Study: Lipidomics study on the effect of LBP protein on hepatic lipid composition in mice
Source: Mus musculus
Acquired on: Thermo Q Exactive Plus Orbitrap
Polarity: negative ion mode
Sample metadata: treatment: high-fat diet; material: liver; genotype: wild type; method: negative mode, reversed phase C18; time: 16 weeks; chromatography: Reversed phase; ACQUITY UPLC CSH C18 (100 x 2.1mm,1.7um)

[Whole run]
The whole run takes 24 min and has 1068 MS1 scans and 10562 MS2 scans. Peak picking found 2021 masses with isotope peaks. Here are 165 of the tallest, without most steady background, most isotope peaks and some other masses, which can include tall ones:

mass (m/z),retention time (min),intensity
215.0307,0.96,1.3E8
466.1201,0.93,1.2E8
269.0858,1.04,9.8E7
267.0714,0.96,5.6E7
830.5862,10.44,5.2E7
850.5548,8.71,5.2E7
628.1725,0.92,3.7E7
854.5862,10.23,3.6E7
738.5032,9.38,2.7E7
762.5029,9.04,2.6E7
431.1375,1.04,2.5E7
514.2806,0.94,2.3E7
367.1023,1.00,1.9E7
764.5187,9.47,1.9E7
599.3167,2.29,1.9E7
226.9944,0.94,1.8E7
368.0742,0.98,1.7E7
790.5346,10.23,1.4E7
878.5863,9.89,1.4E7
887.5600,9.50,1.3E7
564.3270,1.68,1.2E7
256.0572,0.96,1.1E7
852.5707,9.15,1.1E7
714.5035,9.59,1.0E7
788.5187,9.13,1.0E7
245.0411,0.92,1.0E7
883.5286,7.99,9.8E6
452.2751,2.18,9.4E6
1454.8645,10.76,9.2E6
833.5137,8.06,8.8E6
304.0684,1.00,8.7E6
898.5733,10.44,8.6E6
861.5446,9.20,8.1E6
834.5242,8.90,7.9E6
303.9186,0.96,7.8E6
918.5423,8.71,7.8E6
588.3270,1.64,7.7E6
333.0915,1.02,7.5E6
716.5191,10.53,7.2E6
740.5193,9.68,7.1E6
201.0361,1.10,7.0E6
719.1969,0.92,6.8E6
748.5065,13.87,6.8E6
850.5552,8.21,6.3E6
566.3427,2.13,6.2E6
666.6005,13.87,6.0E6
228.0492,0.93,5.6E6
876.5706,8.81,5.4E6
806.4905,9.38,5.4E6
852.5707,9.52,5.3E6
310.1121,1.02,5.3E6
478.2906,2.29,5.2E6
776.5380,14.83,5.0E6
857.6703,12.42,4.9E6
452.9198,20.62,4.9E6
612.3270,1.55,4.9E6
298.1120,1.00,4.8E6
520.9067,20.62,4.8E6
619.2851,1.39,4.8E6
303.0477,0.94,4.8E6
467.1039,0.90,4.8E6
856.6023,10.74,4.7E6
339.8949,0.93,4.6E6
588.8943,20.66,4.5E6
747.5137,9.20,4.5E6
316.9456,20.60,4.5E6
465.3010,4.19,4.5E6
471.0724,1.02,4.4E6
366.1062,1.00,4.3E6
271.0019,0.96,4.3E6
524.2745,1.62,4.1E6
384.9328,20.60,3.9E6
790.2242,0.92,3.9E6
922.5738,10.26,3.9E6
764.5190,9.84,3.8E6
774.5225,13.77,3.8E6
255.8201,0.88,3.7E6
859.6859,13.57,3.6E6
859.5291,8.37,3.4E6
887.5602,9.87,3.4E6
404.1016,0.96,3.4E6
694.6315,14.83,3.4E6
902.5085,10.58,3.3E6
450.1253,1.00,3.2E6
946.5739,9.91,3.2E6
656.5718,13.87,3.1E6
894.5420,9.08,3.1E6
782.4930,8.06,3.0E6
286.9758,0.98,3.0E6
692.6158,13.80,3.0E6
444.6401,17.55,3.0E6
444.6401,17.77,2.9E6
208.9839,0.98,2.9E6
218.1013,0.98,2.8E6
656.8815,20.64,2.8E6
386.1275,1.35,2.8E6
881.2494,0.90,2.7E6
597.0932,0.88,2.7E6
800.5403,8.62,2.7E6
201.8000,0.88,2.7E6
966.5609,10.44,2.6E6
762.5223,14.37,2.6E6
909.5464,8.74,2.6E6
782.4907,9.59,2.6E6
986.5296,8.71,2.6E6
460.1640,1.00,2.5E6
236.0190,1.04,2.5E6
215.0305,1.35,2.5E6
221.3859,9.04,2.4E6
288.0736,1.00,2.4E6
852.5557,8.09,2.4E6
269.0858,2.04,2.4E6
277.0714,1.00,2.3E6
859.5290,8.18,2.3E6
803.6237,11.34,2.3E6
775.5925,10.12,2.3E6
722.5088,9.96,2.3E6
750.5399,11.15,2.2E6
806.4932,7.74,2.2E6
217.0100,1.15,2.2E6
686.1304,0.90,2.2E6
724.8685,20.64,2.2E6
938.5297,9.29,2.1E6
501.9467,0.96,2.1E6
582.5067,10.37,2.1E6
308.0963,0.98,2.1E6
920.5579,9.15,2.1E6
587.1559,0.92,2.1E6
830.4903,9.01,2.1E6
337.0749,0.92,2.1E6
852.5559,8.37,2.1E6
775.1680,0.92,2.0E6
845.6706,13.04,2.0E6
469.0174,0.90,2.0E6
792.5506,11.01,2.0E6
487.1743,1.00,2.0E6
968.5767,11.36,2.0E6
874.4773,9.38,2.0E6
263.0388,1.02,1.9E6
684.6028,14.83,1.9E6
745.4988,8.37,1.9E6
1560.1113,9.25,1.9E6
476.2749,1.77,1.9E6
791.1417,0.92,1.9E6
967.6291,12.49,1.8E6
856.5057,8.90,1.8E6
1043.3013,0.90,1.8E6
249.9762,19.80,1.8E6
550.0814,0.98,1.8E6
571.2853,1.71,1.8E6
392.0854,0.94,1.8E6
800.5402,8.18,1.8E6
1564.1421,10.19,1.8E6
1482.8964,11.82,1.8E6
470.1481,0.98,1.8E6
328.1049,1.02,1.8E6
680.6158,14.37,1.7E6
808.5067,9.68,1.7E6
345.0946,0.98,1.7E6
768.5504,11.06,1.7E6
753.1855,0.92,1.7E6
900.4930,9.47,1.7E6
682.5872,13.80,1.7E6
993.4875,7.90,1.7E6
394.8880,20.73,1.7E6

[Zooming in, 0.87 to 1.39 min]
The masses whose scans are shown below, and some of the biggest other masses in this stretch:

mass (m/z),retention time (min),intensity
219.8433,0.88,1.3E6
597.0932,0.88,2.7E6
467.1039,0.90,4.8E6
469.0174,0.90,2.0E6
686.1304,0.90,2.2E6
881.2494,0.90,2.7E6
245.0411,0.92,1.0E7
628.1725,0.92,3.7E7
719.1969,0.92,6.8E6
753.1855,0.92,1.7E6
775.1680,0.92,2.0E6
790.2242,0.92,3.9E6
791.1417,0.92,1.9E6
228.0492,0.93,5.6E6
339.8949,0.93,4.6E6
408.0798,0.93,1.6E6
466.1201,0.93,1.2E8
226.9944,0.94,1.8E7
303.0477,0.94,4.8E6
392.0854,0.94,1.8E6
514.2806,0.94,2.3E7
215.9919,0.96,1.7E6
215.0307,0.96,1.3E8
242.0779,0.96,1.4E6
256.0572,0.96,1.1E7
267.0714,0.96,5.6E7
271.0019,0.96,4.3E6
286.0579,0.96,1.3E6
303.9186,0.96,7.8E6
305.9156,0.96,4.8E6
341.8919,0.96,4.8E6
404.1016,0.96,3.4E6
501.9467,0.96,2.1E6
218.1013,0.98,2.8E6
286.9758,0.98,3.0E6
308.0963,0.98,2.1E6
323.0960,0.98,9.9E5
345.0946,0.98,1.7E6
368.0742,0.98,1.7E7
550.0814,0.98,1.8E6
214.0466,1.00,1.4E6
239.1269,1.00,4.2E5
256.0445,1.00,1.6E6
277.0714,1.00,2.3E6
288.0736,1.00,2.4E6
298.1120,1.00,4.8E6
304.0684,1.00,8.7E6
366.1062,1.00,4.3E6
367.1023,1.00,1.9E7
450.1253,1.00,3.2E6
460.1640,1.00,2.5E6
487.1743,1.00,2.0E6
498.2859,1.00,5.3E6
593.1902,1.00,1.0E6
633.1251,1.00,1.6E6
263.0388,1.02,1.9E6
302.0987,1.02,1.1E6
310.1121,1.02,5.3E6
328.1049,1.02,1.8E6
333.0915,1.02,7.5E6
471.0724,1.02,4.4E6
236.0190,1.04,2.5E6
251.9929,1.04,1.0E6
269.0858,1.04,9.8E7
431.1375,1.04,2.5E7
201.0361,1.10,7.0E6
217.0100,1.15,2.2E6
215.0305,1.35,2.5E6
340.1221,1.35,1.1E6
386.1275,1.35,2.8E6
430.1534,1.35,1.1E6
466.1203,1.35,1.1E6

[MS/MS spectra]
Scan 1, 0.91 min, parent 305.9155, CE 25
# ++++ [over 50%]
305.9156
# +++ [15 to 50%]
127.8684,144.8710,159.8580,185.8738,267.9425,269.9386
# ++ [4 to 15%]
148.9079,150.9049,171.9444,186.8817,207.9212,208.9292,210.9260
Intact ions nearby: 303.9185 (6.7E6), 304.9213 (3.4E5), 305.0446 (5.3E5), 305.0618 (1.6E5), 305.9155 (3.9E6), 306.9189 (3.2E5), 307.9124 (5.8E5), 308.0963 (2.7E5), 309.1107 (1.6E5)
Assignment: Reads as inorganic or metal-containing ion.

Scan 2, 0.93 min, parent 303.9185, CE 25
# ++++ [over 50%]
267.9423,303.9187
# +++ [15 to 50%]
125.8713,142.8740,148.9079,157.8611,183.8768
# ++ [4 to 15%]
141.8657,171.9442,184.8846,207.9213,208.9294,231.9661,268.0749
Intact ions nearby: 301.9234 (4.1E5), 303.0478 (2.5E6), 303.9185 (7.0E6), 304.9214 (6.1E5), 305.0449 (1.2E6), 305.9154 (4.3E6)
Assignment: Reads as inorganic or metal-containing ion.

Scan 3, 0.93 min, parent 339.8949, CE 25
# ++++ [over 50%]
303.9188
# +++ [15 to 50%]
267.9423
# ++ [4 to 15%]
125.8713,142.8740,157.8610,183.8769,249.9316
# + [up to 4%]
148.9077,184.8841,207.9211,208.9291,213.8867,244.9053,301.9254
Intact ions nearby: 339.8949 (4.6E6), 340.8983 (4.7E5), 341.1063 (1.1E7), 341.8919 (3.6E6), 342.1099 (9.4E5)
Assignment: Reads as inorganic or metal-containing ion.

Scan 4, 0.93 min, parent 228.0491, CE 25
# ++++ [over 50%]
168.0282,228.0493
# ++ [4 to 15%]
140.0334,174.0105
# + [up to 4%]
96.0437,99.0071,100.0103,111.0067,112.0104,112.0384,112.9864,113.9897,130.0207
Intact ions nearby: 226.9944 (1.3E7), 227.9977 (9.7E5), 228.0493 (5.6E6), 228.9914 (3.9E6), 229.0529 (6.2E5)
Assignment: The ion is C9H10NO6-. A better scan would help confirm this.
Peak assignments:
m/z 228.0493 C9H10NO6- precursor
m/z 168.0282 C7H6NO4-
m/z 140.0334 C6H6NO3-

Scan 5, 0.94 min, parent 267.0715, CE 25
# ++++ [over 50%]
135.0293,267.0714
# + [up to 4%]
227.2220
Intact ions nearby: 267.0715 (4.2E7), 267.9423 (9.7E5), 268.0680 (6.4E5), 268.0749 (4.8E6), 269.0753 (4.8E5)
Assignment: Likely formula C10H12N4O5 ([M-H]-, ion C10H11N4O5-). A better scan would help confirm this.
Ranked candidates for C10H12N4O5 [M-H]-:
14% Inosine, O=c1nc[nH]c2c1ncn2C1OC(CO)C(O)C1O
14% Allopurinol riboside, OCC1OC(n2ncc3c(O)ncnc32)C(O)C1O
3% 2-(6-hydroxypurin-9-yl)oxane-3,4,5-triol, Oc1ncnc2c1ncn2C1OCC(O)C(O)C1O
69% other

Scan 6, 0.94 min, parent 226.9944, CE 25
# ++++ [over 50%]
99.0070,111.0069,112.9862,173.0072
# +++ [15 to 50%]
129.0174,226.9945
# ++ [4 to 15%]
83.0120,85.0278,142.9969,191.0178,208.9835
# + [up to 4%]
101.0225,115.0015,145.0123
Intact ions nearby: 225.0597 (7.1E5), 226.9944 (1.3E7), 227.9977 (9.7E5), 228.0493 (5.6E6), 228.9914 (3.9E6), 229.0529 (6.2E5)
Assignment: Precursor loses HCl to 191.0178, H3PO4 to 129.0174.

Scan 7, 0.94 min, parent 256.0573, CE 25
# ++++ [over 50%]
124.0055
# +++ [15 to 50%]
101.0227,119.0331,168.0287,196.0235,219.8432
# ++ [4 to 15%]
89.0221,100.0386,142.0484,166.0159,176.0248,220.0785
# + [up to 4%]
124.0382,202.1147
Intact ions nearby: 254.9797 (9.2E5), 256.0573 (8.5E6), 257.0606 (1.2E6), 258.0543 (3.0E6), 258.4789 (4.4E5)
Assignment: Best ion formula, uncertain: C8H15ClNO6-.

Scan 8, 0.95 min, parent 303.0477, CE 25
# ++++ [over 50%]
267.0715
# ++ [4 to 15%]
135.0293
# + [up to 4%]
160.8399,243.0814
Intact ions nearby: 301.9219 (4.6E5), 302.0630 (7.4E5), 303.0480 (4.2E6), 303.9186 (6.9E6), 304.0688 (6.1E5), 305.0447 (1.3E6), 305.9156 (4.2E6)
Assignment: Appears at about the same time as scan 5, and the two masses fit one molecule, C10H12N4O5, as [M-H]- there and [M+Cl]- here. [M+Cl]- of C10H12N4O5, probably Inosine, O=c1nc[nH]c2c1ncn2C1OC(CO)C(O)C1O. Likely class: Purine nucleosides.
Peak assignments:
m/z 267.0715 C10H11N4O5-
Ranked candidates for C10H12N4O5 [M+Cl]-:
74% Inosine, O=c1nc[nH]c2c1ncn2C1OC(CO)C(O)C1O
12% Allopurinol riboside, OCC1OC(n2ncc3c(O)ncnc32)C(O)C1O
14% other

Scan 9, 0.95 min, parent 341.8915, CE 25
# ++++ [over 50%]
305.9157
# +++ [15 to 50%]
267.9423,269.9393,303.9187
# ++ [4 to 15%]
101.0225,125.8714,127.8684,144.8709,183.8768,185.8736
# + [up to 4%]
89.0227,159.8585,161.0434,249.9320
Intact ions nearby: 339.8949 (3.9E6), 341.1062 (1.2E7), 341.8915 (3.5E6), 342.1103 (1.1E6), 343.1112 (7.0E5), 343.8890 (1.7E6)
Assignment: Reads as inorganic or metal-containing ion.

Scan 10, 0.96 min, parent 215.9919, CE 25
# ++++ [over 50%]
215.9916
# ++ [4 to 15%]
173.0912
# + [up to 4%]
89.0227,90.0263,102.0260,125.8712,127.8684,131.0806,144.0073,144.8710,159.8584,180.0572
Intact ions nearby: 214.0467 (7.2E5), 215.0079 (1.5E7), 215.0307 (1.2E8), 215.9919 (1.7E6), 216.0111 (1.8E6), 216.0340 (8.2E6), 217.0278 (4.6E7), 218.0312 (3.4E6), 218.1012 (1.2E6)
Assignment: Reads as inorganic or metal-containing ion. A better scan would help confirm this. The spectrum may be mixed.

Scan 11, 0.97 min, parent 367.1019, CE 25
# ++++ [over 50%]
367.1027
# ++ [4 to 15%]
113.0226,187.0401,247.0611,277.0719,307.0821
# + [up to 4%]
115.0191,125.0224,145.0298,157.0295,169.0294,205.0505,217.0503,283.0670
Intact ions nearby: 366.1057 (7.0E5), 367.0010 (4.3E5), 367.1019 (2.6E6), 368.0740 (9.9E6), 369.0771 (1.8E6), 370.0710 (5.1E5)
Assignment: Precursor loses C6H10O5 to 205.0505, C6H12O6 to 187.0401.

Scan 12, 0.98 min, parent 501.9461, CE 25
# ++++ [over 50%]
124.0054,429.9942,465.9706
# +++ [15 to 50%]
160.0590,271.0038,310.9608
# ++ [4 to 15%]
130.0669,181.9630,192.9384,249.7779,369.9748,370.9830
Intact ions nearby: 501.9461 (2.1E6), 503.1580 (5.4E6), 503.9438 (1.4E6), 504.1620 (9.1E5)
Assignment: Reads as inorganic or metal-containing ion. A better scan would help confirm this.

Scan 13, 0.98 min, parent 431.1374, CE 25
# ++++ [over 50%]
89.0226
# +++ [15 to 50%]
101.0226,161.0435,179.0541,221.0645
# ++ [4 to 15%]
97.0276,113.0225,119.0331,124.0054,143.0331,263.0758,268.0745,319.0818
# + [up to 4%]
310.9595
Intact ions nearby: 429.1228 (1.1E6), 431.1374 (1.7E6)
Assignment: Best ion formula, uncertain: C15H27O14-.
Peak assignments:
m/z 263.0758 C10H15O8-
m/z 221.0645 C8H13O7-
m/z 179.0541 C6H11O6-
m/z 161.0435 C6H9O5-
m/z 143.0331 C6H7O4-
m/z 119.0331 C4H7O4-
m/z 113.0225 C5H5O3-
m/z 101.0226 C4H5O3-

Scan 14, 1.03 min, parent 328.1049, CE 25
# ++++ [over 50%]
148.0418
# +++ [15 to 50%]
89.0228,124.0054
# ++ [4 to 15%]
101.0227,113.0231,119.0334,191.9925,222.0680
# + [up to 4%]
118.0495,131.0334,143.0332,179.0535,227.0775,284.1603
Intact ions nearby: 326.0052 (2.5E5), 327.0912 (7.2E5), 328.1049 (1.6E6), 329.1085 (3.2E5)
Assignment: Precursor loses C6H12O6 to 148.0418.

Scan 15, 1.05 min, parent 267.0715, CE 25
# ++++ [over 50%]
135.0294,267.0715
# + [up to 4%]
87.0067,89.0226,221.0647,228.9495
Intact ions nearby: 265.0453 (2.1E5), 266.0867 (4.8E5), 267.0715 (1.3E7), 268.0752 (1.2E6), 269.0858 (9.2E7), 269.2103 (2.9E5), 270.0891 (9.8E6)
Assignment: Comes out with scan 8, and the two masses fit one molecule, C10H12N4O5, as [M+Cl]- there and [M-H]- here. The ion is then C10H11N4O5-.

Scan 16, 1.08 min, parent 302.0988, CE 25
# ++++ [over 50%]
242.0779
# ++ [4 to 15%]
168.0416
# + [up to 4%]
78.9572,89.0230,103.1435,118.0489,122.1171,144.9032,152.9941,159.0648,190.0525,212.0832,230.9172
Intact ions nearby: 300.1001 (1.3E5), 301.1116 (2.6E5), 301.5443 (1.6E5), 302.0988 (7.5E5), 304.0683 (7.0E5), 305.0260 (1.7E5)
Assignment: [M+HCOO]- of C8H20NO6P, probably Glycero-3-phosphocholine, C[N+](C)(C)CCOP(=O)([O-])OCC(O)CO.
Peak assignments:
m/z 242.0779 C7H17NO6P- from *[N+](C)(C)CCOP(=O)([O-])OCC(O)CO
m/z 168.0416 C4H11NO4P-
Ranked candidates for C8H20NO6P [M+HCOO]-:
73% Glycero-3-phosphocholine, C[N+](C)(C)CCOP(=O)([O-])OCC(O)CO
27% other

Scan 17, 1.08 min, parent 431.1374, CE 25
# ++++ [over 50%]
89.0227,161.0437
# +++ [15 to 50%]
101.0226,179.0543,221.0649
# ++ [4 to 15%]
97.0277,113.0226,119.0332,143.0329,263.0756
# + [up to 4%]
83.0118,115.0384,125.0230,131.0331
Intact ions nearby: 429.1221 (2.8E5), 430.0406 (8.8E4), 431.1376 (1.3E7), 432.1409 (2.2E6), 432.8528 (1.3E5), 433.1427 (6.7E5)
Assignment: Best ion formula, uncertain: C15H27O14-. Much of the strong signal is not assigned to this ion.

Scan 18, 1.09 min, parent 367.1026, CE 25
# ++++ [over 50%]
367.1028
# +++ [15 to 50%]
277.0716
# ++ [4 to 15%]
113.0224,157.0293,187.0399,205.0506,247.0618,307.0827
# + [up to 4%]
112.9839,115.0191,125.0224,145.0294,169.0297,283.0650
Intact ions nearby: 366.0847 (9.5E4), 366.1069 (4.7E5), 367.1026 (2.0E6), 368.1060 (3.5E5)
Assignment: Precursor loses C6H10O5 to 205.0506, C6H12O6 to 187.0399.

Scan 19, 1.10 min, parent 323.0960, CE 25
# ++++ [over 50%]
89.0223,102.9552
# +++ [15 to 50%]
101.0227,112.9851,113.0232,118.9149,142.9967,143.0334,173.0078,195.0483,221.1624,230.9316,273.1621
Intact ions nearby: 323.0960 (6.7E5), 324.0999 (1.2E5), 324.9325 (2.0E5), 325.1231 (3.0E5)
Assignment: Best ion formula, uncertain: C12H19O10-. Another ion of the same compound would help confirm this. Much of the strong signal is not assigned to this ion.

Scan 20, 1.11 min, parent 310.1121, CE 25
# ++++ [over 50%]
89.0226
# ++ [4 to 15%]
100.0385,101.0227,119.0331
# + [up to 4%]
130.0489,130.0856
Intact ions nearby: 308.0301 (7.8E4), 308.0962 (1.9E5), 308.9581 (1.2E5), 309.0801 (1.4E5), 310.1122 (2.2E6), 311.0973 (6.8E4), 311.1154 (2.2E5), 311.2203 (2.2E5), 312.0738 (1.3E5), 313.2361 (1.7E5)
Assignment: Best ion formula, uncertain: C11H20NO9-. Much of the strong signal is not assigned to this ion.

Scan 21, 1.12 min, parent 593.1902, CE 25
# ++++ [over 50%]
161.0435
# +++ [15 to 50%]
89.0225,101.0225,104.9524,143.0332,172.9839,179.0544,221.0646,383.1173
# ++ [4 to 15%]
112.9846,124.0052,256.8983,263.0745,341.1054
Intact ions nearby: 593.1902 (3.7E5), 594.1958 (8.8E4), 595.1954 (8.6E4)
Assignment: Best ion formula, uncertain: C21H37O19-. A better scan would help confirm this.
Peak assignments:
m/z 383.1173 C14H23O12-
m/z 341.1054 C12H21O11-
m/z 263.0745 C10H15O8-
m/z 221.0646 C8H13O7-
m/z 179.0544 C6H11O6-
m/z 161.0435 C6H9O5-
m/z 143.0332 C6H7O4-

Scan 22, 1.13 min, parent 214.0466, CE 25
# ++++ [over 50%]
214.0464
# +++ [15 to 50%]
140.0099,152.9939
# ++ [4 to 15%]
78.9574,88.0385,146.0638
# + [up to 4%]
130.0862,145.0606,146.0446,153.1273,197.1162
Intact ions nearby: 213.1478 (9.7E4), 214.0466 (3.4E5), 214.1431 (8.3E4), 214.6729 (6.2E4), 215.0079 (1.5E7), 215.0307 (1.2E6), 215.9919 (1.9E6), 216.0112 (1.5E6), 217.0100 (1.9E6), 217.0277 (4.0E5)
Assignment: Unknown.

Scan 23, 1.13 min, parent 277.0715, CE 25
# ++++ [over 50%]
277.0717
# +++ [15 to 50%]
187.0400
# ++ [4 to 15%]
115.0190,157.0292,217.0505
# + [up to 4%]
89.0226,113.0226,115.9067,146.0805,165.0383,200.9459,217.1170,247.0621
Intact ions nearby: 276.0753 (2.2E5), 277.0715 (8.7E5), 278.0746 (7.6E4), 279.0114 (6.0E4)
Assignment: Precursor loses C2H4O2 to 217.0505, C6H10O5 to 115.0190.

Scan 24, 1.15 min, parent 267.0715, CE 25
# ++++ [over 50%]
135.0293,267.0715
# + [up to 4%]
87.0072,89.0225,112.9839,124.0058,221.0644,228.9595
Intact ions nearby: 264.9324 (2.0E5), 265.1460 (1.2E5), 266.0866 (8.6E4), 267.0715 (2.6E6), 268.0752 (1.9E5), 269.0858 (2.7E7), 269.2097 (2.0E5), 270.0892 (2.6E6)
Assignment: This mass peaks at the same time as that of scan 8, and together they fit one molecule, C10H12N4O5, as [M+Cl]- there and [M-H]- here. So this ion is probably C10H11N4O5-.

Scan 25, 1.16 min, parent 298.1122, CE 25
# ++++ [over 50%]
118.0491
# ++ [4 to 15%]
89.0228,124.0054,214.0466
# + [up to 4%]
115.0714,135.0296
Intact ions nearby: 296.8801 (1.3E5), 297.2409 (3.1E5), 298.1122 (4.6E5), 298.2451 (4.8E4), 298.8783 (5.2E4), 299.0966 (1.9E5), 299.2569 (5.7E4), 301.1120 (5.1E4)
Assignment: The ion is C10H20NO9-. A better scan would help confirm this.
Peak assignments:
m/z 118.0491 C4H8NO3-
m/z 89.0228 C3H5O3-
Ranked candidates for C9H19NO7 [M+HCOO]-:
14% CC(O)C(N)C(=O)OCC(O)C(O)C(O)CO (in silico)
86% other

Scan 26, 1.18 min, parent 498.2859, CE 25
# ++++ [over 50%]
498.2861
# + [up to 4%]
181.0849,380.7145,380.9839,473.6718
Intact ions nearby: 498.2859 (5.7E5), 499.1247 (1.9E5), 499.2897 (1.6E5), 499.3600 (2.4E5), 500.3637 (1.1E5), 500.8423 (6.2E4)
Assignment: Best ion formula, uncertain: C26H44NO6S-.

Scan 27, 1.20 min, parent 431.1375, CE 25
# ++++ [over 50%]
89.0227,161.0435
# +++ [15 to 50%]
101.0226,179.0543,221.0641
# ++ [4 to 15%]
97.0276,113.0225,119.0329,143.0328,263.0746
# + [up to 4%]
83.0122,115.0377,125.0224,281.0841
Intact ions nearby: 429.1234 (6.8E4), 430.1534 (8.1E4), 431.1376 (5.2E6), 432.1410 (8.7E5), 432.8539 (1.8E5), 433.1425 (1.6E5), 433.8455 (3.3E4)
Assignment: Best ion formula, uncertain: C15H27O14-. Much of the strong signal is not assigned to this ion.

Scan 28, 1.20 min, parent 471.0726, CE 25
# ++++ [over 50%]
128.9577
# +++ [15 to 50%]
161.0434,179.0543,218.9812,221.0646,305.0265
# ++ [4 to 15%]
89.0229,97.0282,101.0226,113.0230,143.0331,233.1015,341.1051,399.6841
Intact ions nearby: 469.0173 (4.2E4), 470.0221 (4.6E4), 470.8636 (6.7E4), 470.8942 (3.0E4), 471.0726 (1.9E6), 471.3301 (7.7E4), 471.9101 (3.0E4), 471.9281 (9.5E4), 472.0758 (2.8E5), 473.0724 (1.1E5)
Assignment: No confident match or formula.

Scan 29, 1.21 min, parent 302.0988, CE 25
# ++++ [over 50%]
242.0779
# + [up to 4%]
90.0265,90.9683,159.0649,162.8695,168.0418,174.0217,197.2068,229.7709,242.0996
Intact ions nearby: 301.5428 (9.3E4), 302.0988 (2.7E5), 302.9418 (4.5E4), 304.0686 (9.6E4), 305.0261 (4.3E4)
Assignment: [M+HCOO]- of C8H20NO6P, probably Glycero-3-phosphocholine, C[N+](C)(C)CCOP(=O)([O-])OCC(O)CO.
Peak assignments:
m/z 242.0779 C7H17NO6P- from *[N+](C)(C)CCOP(=O)([O-])OCC(O)CO
Ranked candidates for C8H20NO6P [M+HCOO]-:
73% Glycero-3-phosphocholine, C[N+](C)(C)CCOP(=O)([O-])OCC(O)CO
27% other

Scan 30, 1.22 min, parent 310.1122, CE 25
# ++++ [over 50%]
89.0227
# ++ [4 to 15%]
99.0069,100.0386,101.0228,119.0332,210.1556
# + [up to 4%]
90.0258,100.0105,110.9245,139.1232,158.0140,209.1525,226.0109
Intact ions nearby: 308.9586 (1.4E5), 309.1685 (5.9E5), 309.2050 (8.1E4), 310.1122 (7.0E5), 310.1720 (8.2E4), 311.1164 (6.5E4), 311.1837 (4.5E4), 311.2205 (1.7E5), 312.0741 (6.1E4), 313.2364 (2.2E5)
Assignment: Best ion formula, uncertain: C11H20NO9-. Much of the strong signal is not assigned to this ion.

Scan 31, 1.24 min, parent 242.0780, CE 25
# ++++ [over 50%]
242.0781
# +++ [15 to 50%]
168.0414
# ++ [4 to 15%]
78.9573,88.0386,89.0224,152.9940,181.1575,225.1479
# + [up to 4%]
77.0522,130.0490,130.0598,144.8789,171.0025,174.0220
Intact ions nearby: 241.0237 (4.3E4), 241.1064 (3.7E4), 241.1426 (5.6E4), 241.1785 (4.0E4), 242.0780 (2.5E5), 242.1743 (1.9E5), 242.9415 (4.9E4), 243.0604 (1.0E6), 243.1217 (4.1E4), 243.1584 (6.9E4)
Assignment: Comes out with scan 16, whose fragments include this mass, so it may be a piece broken off in the ion source. From this scan alone: The ion is C7H17NO6P-. A better scan would help confirm this.
Peak assignments:
m/z 242.0781 C7H17NO6P- precursor
m/z 168.0414 C4H11NO4P-
m/z 152.9940 C3H6O5P-
m/z 130.0490 C5H8NO3-

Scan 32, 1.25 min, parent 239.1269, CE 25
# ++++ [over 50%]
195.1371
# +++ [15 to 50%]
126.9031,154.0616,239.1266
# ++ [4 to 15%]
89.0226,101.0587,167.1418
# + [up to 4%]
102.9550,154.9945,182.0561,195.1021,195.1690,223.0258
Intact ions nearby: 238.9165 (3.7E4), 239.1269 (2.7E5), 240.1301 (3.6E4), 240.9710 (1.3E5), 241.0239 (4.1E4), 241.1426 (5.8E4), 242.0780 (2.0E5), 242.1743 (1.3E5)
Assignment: Likely formula C13H20O4 ([M-H]-, ion C13H19O4-). A better scan would help confirm this.
Peak assignments:
m/z 239.1266 C13H19O4- precursor
m/z 195.1371 C12H19O2-
m/z 167.1418 C11H19O-
m/z 154.0616 C8H10O3-•
Ranked candidates for C13H20O4 [M-H]-:
6% CC(C)CC(=O)C1=C(O)C(CC(C)C)OC1=O
6% CC(C)(C)C(=O)C1(O)OC(=O)C=C1C(C)(C)C (in silico)
88% other

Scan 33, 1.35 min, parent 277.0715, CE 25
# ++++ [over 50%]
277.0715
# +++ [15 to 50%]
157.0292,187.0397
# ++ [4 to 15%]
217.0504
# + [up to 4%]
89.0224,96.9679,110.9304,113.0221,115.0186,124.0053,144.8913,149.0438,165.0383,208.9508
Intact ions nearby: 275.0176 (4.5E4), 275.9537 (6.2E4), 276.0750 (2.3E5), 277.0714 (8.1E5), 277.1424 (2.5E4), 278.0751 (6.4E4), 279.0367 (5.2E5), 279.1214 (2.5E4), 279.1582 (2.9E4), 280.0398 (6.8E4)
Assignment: Precursor loses C2H4O2 to 217.0504, C6H10O5 to 115.0186.

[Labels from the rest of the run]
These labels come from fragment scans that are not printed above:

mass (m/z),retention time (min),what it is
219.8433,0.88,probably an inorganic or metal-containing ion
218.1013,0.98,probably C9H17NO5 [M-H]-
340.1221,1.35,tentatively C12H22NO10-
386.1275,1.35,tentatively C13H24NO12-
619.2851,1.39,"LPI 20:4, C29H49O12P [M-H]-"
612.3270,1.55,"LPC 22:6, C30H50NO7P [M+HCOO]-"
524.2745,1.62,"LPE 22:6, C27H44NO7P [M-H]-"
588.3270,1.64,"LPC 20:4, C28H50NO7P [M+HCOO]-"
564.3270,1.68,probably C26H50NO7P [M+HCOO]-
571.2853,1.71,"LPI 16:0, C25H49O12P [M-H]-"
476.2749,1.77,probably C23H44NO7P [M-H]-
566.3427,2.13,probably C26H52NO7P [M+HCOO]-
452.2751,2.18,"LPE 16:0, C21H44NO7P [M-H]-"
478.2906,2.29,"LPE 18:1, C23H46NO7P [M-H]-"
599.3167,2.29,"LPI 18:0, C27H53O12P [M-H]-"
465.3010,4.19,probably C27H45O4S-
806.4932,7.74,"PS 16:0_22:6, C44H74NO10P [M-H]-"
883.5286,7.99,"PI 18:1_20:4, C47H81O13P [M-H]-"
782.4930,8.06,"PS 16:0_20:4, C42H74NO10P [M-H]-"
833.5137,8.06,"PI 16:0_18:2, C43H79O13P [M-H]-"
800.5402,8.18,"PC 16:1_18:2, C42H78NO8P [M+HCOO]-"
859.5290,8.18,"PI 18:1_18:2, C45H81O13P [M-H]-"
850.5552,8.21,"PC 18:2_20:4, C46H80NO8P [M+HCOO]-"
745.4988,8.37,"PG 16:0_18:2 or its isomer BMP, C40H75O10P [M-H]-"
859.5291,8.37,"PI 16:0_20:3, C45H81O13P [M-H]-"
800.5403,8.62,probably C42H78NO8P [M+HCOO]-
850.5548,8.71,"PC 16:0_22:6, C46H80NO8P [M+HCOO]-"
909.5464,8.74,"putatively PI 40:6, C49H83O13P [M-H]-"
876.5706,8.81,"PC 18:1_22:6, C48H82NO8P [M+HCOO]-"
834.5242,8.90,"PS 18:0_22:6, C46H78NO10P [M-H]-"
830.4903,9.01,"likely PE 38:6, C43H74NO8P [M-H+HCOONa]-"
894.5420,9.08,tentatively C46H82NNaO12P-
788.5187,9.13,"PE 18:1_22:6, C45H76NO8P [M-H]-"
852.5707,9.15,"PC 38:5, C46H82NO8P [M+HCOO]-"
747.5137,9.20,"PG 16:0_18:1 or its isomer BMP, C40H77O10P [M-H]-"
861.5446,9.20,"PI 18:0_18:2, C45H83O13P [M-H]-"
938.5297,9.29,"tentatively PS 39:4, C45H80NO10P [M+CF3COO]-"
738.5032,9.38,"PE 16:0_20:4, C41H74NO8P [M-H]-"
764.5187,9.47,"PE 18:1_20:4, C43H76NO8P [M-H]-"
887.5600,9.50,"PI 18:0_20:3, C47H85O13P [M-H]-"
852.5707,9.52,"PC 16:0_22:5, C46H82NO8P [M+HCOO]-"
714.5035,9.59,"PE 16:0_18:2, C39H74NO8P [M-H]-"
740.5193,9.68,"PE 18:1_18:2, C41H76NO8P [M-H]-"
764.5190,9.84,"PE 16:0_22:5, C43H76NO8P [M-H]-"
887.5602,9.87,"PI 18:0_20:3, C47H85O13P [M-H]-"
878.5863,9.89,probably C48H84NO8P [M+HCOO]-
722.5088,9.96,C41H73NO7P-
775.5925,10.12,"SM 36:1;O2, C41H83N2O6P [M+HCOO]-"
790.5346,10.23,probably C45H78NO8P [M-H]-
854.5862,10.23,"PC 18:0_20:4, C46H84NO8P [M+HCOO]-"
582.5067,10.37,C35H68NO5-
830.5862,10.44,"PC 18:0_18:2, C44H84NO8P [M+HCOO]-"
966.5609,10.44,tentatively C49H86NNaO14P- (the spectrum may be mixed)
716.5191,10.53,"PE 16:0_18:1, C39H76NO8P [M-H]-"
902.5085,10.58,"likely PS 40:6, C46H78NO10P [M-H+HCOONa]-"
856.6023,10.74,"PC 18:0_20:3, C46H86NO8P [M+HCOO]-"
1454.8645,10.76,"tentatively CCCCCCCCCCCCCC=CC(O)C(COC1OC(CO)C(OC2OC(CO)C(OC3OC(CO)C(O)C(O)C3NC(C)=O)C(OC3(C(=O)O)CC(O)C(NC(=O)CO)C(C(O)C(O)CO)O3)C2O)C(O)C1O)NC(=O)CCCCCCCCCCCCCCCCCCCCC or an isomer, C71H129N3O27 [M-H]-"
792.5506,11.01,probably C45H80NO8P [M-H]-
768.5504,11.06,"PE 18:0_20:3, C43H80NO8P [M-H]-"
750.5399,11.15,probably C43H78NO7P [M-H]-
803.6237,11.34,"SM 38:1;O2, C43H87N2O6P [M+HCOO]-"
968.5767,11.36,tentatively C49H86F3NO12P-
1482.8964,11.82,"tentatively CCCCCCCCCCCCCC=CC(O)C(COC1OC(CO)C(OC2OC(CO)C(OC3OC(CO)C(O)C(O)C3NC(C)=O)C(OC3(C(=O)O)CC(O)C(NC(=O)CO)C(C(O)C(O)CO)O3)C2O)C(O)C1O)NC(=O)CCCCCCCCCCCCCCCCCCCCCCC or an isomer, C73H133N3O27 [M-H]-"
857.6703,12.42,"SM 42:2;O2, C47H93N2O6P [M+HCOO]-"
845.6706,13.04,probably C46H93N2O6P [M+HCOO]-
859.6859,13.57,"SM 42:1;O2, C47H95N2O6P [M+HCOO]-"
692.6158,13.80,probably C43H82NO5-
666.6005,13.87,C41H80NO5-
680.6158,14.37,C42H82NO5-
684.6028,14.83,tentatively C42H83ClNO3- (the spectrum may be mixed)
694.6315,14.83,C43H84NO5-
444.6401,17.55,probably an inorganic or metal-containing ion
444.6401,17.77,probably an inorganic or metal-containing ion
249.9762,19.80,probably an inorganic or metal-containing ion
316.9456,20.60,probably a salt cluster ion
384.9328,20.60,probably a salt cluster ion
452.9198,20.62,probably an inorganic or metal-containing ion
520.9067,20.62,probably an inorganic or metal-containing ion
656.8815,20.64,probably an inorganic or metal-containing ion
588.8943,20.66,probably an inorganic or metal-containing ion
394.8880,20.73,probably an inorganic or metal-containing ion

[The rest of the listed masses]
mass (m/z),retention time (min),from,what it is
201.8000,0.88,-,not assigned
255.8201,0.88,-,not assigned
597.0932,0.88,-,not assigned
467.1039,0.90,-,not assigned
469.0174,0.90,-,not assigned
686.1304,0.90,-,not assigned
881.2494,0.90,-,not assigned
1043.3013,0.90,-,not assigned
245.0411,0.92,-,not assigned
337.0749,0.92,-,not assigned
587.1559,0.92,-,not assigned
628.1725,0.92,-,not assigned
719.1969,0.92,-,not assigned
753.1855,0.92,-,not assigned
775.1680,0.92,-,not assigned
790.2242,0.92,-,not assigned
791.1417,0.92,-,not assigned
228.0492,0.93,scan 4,probably C9H10NO6-
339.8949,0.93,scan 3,probably an inorganic or metal-containing ion
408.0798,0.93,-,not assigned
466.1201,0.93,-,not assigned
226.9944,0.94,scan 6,not assigned
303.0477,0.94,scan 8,"likely Inosine, C10H12N4O5 [M+Cl]-"
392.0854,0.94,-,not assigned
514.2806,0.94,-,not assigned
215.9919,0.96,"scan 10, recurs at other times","probably an inorganic or metal-containing ion (perhaps background, or a peak's tail)"
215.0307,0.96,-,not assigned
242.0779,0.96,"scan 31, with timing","C7H17NO6P-, probably an in-source fragment of the molecule that gives 302.0987 (likely Glycero-3-phosphocholine)"
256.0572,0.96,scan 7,tentatively C8H15ClNO6-
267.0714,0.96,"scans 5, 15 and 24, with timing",probably [M-H]- of the molecule that gives 303.0477 (likely Inosine)
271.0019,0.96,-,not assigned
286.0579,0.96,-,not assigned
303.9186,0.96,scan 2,probably an inorganic or metal-containing ion
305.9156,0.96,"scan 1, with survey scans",probably an isotope peak of 303.9186
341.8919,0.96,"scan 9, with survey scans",probably an isotope peak of 339.8949
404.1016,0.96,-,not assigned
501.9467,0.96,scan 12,probably an inorganic or metal-containing ion
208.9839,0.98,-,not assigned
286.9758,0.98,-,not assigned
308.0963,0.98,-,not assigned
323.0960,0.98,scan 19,tentatively C12H19O10- (the spectrum may be mixed)
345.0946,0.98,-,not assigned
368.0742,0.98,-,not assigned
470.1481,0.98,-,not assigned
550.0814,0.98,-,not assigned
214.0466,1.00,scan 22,not assigned
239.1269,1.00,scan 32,probably C13H20O4 [M-H]-
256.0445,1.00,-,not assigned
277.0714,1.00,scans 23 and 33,not assigned
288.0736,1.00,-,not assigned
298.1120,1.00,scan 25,probably C10H20NO9-
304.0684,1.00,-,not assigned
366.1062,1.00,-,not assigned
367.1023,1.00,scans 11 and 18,not assigned
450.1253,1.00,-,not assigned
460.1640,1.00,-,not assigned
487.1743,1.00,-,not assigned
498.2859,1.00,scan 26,tentatively C26H44NO6S-
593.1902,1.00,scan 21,tentatively C21H37O19-
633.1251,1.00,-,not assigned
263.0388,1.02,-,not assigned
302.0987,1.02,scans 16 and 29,"likely Glycero-3-phosphocholine, C8H20NO6P [M+HCOO]-"
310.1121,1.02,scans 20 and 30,tentatively C11H20NO9- (the spectrum may be mixed)
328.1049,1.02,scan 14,not assigned
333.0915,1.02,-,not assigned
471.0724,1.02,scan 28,not assigned
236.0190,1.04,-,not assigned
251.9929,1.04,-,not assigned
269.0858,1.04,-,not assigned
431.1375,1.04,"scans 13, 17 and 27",tentatively C15H27O14-
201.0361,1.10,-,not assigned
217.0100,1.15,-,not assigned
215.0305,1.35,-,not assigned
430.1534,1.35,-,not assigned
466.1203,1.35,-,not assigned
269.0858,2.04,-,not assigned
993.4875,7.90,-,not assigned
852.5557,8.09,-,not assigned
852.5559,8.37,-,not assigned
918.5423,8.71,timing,probably [M+HCOO+HCOONa]- of the molecule that gives 850.5548 (PC 16:0_22:6)
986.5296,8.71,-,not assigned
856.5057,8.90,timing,probably [M+Na-2H]- of the molecule that gives 834.5242 (PS 18:0_22:6)
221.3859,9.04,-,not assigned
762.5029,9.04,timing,probably [M-H]- of the molecule that gives 830.4903 (likely PE 38:6)
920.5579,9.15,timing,probably [M+HCOO+HCOONa]- of the molecule that gives 852.5707 (PC 38:5)
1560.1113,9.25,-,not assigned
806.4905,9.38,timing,probably [M-H+HCOONa]- of the molecule that gives 738.5032 (PE 16:0_20:4)
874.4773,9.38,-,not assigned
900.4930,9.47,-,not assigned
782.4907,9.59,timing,probably [M-H+HCOONa]- of the molecule that gives 714.5035 (PE 16:0_18:2)
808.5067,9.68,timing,probably [M-H+HCOONa]- of the molecule that gives 740.5193 (PE 18:1_18:2)
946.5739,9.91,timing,probably [M+HCOO+HCOONa]- of the molecule that gives 878.5863 (C48H84NO8P)
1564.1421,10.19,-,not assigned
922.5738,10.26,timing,probably [M+HCOO+HCOONa]- of the molecule that gives 854.5862 (PC 18:0_20:4)
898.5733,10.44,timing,probably [M+HCOO+HCOONa]- of the molecule that gives 830.5862 (PC 18:0_18:2)
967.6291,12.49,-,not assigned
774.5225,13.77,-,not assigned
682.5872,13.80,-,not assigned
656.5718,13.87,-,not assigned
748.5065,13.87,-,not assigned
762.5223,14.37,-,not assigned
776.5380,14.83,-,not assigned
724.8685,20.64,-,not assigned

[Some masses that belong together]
- At 0.94 min, 2 masses probably come from one molecule, likely Inosine (C10H12N4O5): 303.0477 [M+Cl]- and 267.0714 [M-H]-.
- At 1.02 min, 2 masses probably come from one molecule, likely Glycero-3-phosphocholine (C8H20NO6P): 302.0987 [M+HCOO]- and 242.0779 fragment.
- At 8.71 min, 2 masses probably come from one molecule, PC 16:0_22:6 (C46H80NO8P): 850.5548 [M+HCOO]- and 918.5423 [M+HCOO+HCOONa]-.
- At 8.90 min, 2 masses probably come from one molecule, PS 18:0_22:6 (C46H78NO10P): 834.5242 [M-H]- and 856.5057 [M+Na-2H]-.
- At 9.01 min, 2 masses probably come from one molecule, likely PE 38:6 (C43H74NO8P): 830.4903 [M-H+HCOONa]- and 762.5029 [M-H]-.
- At 9.15 min, 2 masses probably come from one molecule, PC 38:5 (C46H82NO8P): 852.5707 [M+HCOO]- and 920.5579 [M+HCOO+HCOONa]-.
- At 9.38 min, 2 masses probably come from one molecule, PE 16:0_20:4 (C41H74NO8P): 738.5032 [M-H]- and 806.4905 [M-H+HCOONa]-.
- At 9.59 min, 2 masses probably come from one molecule, PE 16:0_18:2 (C39H74NO8P): 714.5035 [M-H]- and 782.4907 [M-H+HCOONa]-.
- At 9.68 min, 2 masses probably come from one molecule, PE 18:1_18:2 (C41H76NO8P): 740.5193 [M-H]- and 808.5067 [M-H+HCOONa]-.
- At 9.89 min, 2 masses probably come from one molecule, C48H84NO8P: 878.5863 [M+HCOO]- and 946.5739 [M+HCOO+HCOONa]-.
- At 10.23 min, 2 masses probably come from one molecule, PC 18:0_20:4 (C46H84NO8P): 854.5862 [M+HCOO]- and 922.5738 [M+HCOO+HCOONa]-.
- At 10.44 min, 2 masses probably come from one molecule, PC 18:0_18:2 (C44H84NO8P): 830.5862 [M+HCOO]- and 898.5733 [M+HCOO+HCOONa]-.